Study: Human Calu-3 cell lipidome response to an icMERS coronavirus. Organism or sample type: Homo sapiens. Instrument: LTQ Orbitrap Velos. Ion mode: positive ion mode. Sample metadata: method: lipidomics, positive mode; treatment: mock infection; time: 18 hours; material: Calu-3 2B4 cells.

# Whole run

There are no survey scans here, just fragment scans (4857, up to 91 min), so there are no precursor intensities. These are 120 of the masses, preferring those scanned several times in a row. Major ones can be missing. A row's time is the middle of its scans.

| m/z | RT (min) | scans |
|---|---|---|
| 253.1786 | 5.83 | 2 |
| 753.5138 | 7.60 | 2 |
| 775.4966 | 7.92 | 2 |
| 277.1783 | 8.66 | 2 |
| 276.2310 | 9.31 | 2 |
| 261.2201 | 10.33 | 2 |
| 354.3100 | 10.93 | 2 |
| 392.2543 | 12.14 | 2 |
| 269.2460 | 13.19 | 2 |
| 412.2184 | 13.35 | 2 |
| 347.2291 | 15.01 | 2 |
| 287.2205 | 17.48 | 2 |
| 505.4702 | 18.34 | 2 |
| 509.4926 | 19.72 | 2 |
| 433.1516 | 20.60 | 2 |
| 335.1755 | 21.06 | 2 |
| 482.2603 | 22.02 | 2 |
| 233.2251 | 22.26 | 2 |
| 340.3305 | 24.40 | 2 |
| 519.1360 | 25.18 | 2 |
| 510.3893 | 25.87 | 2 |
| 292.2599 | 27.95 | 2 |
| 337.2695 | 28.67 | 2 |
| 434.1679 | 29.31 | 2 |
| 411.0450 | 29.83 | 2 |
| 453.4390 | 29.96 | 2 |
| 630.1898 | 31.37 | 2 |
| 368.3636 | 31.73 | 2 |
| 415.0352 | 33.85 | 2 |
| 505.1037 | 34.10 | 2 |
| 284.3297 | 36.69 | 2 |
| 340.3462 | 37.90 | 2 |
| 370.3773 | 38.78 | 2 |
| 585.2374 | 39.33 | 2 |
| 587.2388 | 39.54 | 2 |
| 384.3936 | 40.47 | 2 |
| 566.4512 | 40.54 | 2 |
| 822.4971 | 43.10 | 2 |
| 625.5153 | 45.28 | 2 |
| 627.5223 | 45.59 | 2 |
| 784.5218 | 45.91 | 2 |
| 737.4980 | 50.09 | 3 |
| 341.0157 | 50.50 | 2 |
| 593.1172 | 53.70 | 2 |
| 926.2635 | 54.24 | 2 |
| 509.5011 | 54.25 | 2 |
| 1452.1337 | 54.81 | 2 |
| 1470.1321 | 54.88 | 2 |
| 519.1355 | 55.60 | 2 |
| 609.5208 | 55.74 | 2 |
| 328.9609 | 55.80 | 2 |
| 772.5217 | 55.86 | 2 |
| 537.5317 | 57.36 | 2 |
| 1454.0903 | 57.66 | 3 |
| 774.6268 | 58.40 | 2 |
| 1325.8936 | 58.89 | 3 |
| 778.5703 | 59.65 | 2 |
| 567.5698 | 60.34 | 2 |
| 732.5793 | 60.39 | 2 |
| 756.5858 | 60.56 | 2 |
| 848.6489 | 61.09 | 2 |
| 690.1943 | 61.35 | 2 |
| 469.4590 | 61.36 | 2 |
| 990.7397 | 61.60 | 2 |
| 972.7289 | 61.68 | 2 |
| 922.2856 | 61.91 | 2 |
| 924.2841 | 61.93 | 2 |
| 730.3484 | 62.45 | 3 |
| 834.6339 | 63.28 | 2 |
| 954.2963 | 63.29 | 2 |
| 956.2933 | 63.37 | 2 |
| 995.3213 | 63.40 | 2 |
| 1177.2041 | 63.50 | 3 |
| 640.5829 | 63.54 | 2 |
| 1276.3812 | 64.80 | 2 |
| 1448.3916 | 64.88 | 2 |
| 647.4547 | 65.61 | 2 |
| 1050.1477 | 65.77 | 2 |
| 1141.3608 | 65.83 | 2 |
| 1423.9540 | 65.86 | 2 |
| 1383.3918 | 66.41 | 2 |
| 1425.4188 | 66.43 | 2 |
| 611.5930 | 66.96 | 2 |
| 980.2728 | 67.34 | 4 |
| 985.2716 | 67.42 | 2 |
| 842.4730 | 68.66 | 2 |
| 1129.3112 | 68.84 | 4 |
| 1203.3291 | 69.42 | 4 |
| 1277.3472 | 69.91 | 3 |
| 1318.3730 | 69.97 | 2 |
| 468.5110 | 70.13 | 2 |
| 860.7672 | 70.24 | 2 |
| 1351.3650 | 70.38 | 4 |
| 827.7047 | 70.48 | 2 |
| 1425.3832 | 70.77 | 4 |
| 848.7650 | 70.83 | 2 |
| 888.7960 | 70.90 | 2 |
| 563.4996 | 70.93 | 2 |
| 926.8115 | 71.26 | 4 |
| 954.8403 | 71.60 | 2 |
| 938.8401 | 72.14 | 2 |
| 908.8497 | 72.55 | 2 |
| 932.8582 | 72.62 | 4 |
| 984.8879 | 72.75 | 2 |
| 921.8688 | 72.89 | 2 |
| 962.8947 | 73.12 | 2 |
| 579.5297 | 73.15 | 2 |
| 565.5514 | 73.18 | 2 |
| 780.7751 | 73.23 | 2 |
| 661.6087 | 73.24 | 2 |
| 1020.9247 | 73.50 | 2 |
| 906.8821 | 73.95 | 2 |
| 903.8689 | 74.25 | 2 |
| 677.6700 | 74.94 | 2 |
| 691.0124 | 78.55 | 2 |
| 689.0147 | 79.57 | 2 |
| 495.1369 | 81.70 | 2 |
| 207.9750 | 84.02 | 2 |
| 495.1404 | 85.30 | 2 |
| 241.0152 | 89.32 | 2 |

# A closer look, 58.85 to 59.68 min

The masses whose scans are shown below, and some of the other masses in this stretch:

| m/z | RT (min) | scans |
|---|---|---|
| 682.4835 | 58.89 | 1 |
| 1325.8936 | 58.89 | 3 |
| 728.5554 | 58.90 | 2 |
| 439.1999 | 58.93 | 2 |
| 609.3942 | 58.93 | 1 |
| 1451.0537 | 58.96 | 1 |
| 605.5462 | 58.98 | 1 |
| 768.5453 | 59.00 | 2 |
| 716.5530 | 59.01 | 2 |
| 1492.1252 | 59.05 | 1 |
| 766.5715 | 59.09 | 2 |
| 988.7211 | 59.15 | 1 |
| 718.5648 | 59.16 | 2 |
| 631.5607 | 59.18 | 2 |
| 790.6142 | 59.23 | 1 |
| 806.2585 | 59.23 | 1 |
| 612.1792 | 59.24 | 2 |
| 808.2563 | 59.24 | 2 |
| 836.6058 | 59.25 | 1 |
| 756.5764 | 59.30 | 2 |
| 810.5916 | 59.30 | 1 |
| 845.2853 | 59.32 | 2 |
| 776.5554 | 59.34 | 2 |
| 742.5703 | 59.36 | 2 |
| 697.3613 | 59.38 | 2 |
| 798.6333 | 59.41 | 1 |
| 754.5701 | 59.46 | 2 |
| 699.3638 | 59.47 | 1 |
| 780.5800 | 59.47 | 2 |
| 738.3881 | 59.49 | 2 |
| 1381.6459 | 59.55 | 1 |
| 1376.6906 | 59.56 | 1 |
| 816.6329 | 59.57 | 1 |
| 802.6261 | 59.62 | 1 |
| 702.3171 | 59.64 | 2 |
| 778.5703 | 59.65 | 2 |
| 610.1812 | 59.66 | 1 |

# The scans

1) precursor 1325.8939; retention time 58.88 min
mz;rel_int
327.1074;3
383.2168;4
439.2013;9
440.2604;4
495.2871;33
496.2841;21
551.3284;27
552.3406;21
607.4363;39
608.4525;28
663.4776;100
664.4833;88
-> Tentative composition C84H127O8P2+. This ion alone may not settle the call. Much of the strong signal is not assigned to this ion.

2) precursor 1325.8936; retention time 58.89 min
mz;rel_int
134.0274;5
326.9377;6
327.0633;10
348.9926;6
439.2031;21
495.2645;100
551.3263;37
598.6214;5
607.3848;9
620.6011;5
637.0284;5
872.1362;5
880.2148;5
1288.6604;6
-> Tentatively Tris(2,4-di-tert-butylphenyl)phosphate, CC(C)(C)c1ccc(OP(=O)(Oc2ccc(C(C)(C)C)cc2C(C)(C)C)Oc2ccc(C(C)(C)C)cc2C(C)(C)C)c(C(C)(C)C)c1 (C42H63O4P, [2M+H]+). This ion alone may not settle the call. (p = 0.70)

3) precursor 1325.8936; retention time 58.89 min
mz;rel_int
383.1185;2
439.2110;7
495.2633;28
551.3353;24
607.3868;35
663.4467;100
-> Composition C84H127O8P2+; not identified further. This ion alone may not settle the call. Much of the strong signal is not assigned to this ion.

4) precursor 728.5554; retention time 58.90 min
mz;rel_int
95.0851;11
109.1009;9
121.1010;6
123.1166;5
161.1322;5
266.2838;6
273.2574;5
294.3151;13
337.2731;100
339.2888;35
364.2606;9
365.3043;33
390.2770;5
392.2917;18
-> Likely formula C41H78NO7P ([M+H]+, ion C41H79NO7P+). (p = 0.99).
Peaks:
392.2917 C20H43NO4P+
365.3043 C23H41O3+
364.2606 C18H39NO4P+
339.2888 C21H39O3+
337.2731 C21H37O3+
294.3151 C20H40N+
273.2574 C20H33+
266.2838 C18H36N+
161.1322 C12H17+
123.1166 C9H15+
121.1010 C9H13+
109.1009 C8H13+
95.0851 C7H11+

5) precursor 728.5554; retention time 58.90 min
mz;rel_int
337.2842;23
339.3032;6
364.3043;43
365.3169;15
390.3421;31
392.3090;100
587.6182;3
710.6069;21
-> Tentative composition C41H79NO7P+. (p = 0.84). Likely class: Glycerophospholipids. This scan alone may not settle the call.
Peaks:
365.3169 C20H46O3P+
339.3032 C25H39+

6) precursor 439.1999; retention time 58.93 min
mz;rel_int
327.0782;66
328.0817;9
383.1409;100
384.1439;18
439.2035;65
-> Likely formula C26H31O4P ([M+H]+, ion C26H32O4P+). (p = 0.78).
Peaks:
439.2035 C26H32O4P+ (precursor)
383.1409 C22H24O4P+ loss of C4H8
327.0782 C18H16O4P+

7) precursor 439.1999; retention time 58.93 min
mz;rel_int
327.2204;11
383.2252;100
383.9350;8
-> Tentative composition C26H32O4P+. This scan alone may not settle the call.

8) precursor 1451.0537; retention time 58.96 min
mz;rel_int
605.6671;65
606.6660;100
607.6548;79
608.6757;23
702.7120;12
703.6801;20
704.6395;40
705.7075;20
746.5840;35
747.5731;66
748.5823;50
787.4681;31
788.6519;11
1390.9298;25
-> Tentative composition C79H154NO17P2+. This scan alone may not settle the call. Much of the strong signal is not assigned to this ion.

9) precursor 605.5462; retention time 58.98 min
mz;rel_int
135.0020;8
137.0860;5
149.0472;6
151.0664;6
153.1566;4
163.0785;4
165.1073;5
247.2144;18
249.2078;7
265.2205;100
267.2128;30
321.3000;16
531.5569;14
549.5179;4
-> Composition C39H73O4+; not identified further. This scan alone may not settle the call.

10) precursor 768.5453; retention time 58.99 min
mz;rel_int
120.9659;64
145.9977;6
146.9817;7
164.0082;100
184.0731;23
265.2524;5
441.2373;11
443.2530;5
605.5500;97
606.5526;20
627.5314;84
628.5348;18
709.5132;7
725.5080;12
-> Composition C41H80NNaO8P+; not identified further. (p = 0.97). Likely class: Glycerophospholipids.
Peaks:
725.5080 C39H75NaO8P+ loss of C2H5N
627.5314 C39H72NaO4+
443.2530 C21H41NaO6P+
441.2373 C21H39NaO6P+
265.2524 C18H33O+
164.0082 C2H8NNaO4P+
146.9817 C2H5NaO4P+
145.9977 C2H6NNaO3P+

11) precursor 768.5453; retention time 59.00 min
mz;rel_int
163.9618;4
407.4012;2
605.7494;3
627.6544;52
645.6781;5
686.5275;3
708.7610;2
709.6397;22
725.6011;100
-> Composition C41H80NNaO8P+; not identified further. This scan alone may not settle the call. Much of the strong signal is not assigned to this ion.

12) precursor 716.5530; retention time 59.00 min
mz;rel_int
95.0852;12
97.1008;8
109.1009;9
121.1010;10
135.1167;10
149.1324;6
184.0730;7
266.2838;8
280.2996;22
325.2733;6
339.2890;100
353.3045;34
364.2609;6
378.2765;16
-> Likely formula C40H78NO7P ([M+H]+, ion C40H79NO7P+). (p = 0.99).
Peaks:
378.2765 C19H41NO4P+
364.2609 C18H39NO4P+
353.3045 C22H41O3+
339.2890 C21H39O3+
325.2733 C20H37O3+
280.2996 C19H38N+
266.2838 C18H36N+
184.0730 C5H15NO4P+
149.1324 C11H17+
135.1167 C10H15+
121.1010 C9H13+
109.1009 C8H13+
97.1008 C7H13+
95.0852 C7H11+

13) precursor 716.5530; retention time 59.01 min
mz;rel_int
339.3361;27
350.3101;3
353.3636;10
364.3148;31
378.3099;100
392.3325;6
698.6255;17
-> Composition C40H79NO7P+; not identified further. This scan alone may not settle the call.

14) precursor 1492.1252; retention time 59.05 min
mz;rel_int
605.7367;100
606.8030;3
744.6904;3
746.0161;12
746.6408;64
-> Composition C82H161N2O16P2+; not identified further. This ion alone may not settle the call. Much of the strong signal is not assigned to this ion.

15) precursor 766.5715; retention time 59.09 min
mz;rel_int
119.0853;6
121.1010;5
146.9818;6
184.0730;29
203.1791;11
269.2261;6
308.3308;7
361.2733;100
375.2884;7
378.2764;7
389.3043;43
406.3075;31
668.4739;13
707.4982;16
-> Composition C44H81NO7P+; not identified further. (p = 1.00). Likely class: Glycerophospholipids.
Peaks:
707.4982 C41H72O7P+ loss of C3H9N
668.4739 C38H69O7P+•
406.3075 C21H45NO4P+
389.3043 C25H41O3+
378.2764 C19H41NO4P+
375.2884 C24H39O3+
361.2733 C23H37O3+
308.3308 C21H42N+
269.2261 C20H29+
203.1791 C15H23+
184.0730 C5H15NO4P+
121.1010 C9H13+
119.0853 C9H11+

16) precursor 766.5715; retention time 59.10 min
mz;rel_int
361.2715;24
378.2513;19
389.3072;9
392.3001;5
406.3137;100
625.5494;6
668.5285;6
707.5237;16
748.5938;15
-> Composition C44H81NO7P+; not identified further.

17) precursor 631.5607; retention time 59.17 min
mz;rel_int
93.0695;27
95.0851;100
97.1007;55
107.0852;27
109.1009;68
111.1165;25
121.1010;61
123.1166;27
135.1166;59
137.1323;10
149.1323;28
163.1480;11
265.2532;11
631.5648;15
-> Tentative composition C41H75O4+.
Peaks:
631.5648 C41H75O4+ (precursor)
265.2532 C18H33O+
163.1480 C12H19+
149.1323 C11H17+
137.1323 C10H17+
135.1166 C10H15+
123.1166 C9H15+
121.1010 C9H13+
111.1165 C8H15+
109.1009 C8H13+
107.0852 C8H11+
97.1007 C7H13+
95.0851 C7H11+
93.0695 C7H9+

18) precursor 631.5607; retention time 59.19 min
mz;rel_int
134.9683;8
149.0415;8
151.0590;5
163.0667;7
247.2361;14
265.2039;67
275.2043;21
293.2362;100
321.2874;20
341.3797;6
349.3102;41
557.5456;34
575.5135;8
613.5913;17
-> Composition C41H75O4+; not identified further. This scan alone may not settle the call.

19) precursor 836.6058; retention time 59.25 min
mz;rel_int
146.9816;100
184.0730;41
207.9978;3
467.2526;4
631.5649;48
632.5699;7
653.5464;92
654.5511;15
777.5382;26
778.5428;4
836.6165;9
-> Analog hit: PC 34:1 | [M+Na]+ | delta +54.0470 | +C4H6. Ion C46H88NNaO8P+, neutral C46H88NO8P. The scaffold is a hypothesis.
Peaks:
836.6165 C46H88NNaO8P+ (precursor)
777.5382 C43H79NaO8P+ loss of C3H9N
467.2526 C23H41NaO6P+
146.9816 C2H5NaO4P+

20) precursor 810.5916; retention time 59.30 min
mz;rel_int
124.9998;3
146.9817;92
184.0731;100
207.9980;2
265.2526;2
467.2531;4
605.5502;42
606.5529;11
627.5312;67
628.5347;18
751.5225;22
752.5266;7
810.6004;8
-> Tentative: PC 36:1 (C44H86NO8P, [M+Na]+). (phosphatidylcholine).
Peaks:
810.6004 C44H86NNaO8P+ (precursor)
751.5225 C41H77NaO8P+ loss of C3H9N
605.5502 C39H73O4+
146.9817 C2H5NaO4P+

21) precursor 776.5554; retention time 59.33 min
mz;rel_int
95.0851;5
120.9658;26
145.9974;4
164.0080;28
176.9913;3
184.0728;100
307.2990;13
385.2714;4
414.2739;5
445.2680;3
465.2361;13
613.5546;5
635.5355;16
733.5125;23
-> Tentative composition C43H80NNaO7P+. (p = 0.54).
Peaks:
733.5125 C41H75NaO7P+ loss of C2H5N
635.5355 C41H72NaO3+
465.2361 C23H39NaO6P+
414.2739 C20H42NNaO4P+
307.2990 C21H39O+
164.0080 C2H8NNaO4P+
145.9974 C2H6NNaO3P+
95.0851 C7H11+

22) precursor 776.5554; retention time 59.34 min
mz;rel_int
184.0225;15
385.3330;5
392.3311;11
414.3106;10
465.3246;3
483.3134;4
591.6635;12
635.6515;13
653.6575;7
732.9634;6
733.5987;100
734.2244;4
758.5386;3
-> Tentative composition C45H79NO7P+. This scan alone may not settle the call. Much of the strong signal is not assigned to this ion.

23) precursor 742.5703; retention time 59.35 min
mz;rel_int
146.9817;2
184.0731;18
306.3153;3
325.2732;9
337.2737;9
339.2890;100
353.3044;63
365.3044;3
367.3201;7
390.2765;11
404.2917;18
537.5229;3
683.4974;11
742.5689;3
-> Tentative composition C42H81NO7P+.
Peaks:
742.5689 C42H81NO7P+ (precursor)
683.4974 C39H72O7P+ loss of C3H9N
404.2917 C21H43NO4P+
390.2765 C20H41NO4P+
367.3201 C23H43O3+
353.3044 C22H41O3+
339.2890 C21H39O3+
337.2737 C21H37O3+
325.2732 C20H37O3+
184.0731 C5H15NO4P+

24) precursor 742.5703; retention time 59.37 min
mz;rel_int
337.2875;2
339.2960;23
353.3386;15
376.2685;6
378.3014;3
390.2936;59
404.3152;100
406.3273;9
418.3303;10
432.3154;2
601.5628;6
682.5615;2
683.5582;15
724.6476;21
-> Tentative composition C42H81NO7P+.

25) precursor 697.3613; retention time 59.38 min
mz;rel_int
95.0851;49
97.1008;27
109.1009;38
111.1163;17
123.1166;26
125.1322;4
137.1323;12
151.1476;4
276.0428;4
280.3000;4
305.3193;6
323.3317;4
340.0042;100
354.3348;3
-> Small ions: 137.1323 C10H17+, 123.1166 C9H15+, 111.1163 C8H15+, 109.1009 C8H13+, 97.1008 C7H13+, 95.0851 C7H11+.

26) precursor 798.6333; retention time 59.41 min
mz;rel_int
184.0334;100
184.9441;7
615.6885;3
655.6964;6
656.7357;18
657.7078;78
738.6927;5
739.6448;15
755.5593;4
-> Tentative composition C46H89NO7P+. This scan alone may not settle the call. Much of the strong signal is not assigned to this ion.

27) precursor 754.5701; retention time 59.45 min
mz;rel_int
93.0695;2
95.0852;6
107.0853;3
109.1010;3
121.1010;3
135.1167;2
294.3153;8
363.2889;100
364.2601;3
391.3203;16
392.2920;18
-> Composition C43H81NO7P+; not identified further. (p = 1.00). Likely class: Glycerophospholipids.
Peaks:
392.2920 C20H43NO4P+
391.3203 C25H43O3+
363.2889 C23H39O3+
294.3153 C20H40N+
95.0852 C7H11+

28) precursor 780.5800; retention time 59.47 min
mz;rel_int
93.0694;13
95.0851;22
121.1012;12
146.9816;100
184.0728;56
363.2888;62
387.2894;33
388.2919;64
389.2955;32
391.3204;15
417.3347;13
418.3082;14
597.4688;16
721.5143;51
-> Small ions: 121.1012 C9H13+, 95.0851 C7H11+, 93.0694 C7H9+.

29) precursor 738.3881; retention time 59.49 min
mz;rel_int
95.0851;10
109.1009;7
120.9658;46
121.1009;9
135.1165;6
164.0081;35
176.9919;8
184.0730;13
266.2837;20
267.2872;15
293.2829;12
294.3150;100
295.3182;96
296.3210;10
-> Small ions: 135.1165 C10H15+, 121.1009 C9H13+, 109.1009 C8H13+, 95.0851 C7H11+.

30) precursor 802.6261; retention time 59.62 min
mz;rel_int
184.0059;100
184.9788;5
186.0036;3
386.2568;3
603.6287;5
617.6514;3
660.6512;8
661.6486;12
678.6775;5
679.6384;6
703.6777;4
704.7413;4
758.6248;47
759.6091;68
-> Tentative composition C45H89NO8P+. This scan alone may not settle the call.

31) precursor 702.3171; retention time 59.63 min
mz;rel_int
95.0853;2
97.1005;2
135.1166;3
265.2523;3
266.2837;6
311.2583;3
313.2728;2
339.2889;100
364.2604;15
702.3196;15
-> Formula candidates: C29H52NO18+ 0.12.

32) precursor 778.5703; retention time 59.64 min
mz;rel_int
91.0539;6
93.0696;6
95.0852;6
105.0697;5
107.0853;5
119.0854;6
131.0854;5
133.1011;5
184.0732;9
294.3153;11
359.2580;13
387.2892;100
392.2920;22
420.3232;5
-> Composition C45H81NO7P+; not identified further. (p = 1.00). Likely class: Glycerophospholipids.
Peaks:
420.3232 C22H47NO4P+
392.2920 C20H43NO4P+
387.2892 C25H39O3+
359.2580 C23H35O3+
294.3153 C20H40N+
184.0732 C5H15NO4P+
133.1011 C10H13+
131.0854 C10H11+
119.0854 C9H11+
107.0853 C8H11+
105.0697 C8H9+
95.0852 C7H11+
93.0696 C7H9+
91.0539 C7H7+

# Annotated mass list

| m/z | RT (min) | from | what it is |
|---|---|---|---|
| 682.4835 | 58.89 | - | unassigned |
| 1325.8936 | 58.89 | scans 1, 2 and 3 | tentatively Tris(2,4-di-tert-butylphenyl)phosphate, C42H63O4P [2M+H]+, usually a lab contaminant |
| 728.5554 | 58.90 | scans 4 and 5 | probably C41H78NO7P [M+H]+ |
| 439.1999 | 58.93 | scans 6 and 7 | probably C26H31O4P [M+H]+ |
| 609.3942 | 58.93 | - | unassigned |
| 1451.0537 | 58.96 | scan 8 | tentatively C79H154NO17P2+ (the spectrum may be mixed) |
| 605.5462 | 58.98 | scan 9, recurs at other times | probably C39H73O4+ (perhaps background, or a peak's tail) |
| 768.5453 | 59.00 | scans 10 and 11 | C41H80NNaO8P+ |
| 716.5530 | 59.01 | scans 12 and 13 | probably C40H78NO7P [M+H]+ |
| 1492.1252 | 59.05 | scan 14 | probably C82H161N2O16P2+ (the spectrum may be mixed) |
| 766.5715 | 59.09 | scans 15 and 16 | C44H81NO7P+ |
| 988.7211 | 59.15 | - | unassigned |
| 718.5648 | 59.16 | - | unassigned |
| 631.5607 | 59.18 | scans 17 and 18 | tentatively C41H75O4+ |
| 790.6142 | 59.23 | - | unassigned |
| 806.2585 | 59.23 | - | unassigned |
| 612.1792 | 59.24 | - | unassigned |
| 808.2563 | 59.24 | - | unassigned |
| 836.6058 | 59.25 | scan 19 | probably C46H88NO8P [M+Na]+ |
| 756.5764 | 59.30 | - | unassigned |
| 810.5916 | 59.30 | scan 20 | tentatively PC 36:1 or an isomer, C44H86NO8P [M+Na]+ |
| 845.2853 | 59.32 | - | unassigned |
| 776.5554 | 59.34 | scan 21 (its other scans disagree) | tentatively C43H80NNaO7P+ |
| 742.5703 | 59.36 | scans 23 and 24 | tentatively C42H81NO7P+ |
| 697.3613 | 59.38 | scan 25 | unassigned |
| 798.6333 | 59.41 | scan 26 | tentatively C46H89NO7P+ (the spectrum may be mixed) |
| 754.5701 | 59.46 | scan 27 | C43H81NO7P+ |
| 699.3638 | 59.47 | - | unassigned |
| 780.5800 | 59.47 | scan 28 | unassigned |
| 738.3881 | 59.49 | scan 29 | unassigned |
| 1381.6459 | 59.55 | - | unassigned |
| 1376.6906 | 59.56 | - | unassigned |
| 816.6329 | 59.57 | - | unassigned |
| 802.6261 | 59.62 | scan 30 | tentatively C45H89NO8P+ |
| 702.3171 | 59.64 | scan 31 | unassigned |
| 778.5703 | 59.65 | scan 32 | C45H81NO7P+ |
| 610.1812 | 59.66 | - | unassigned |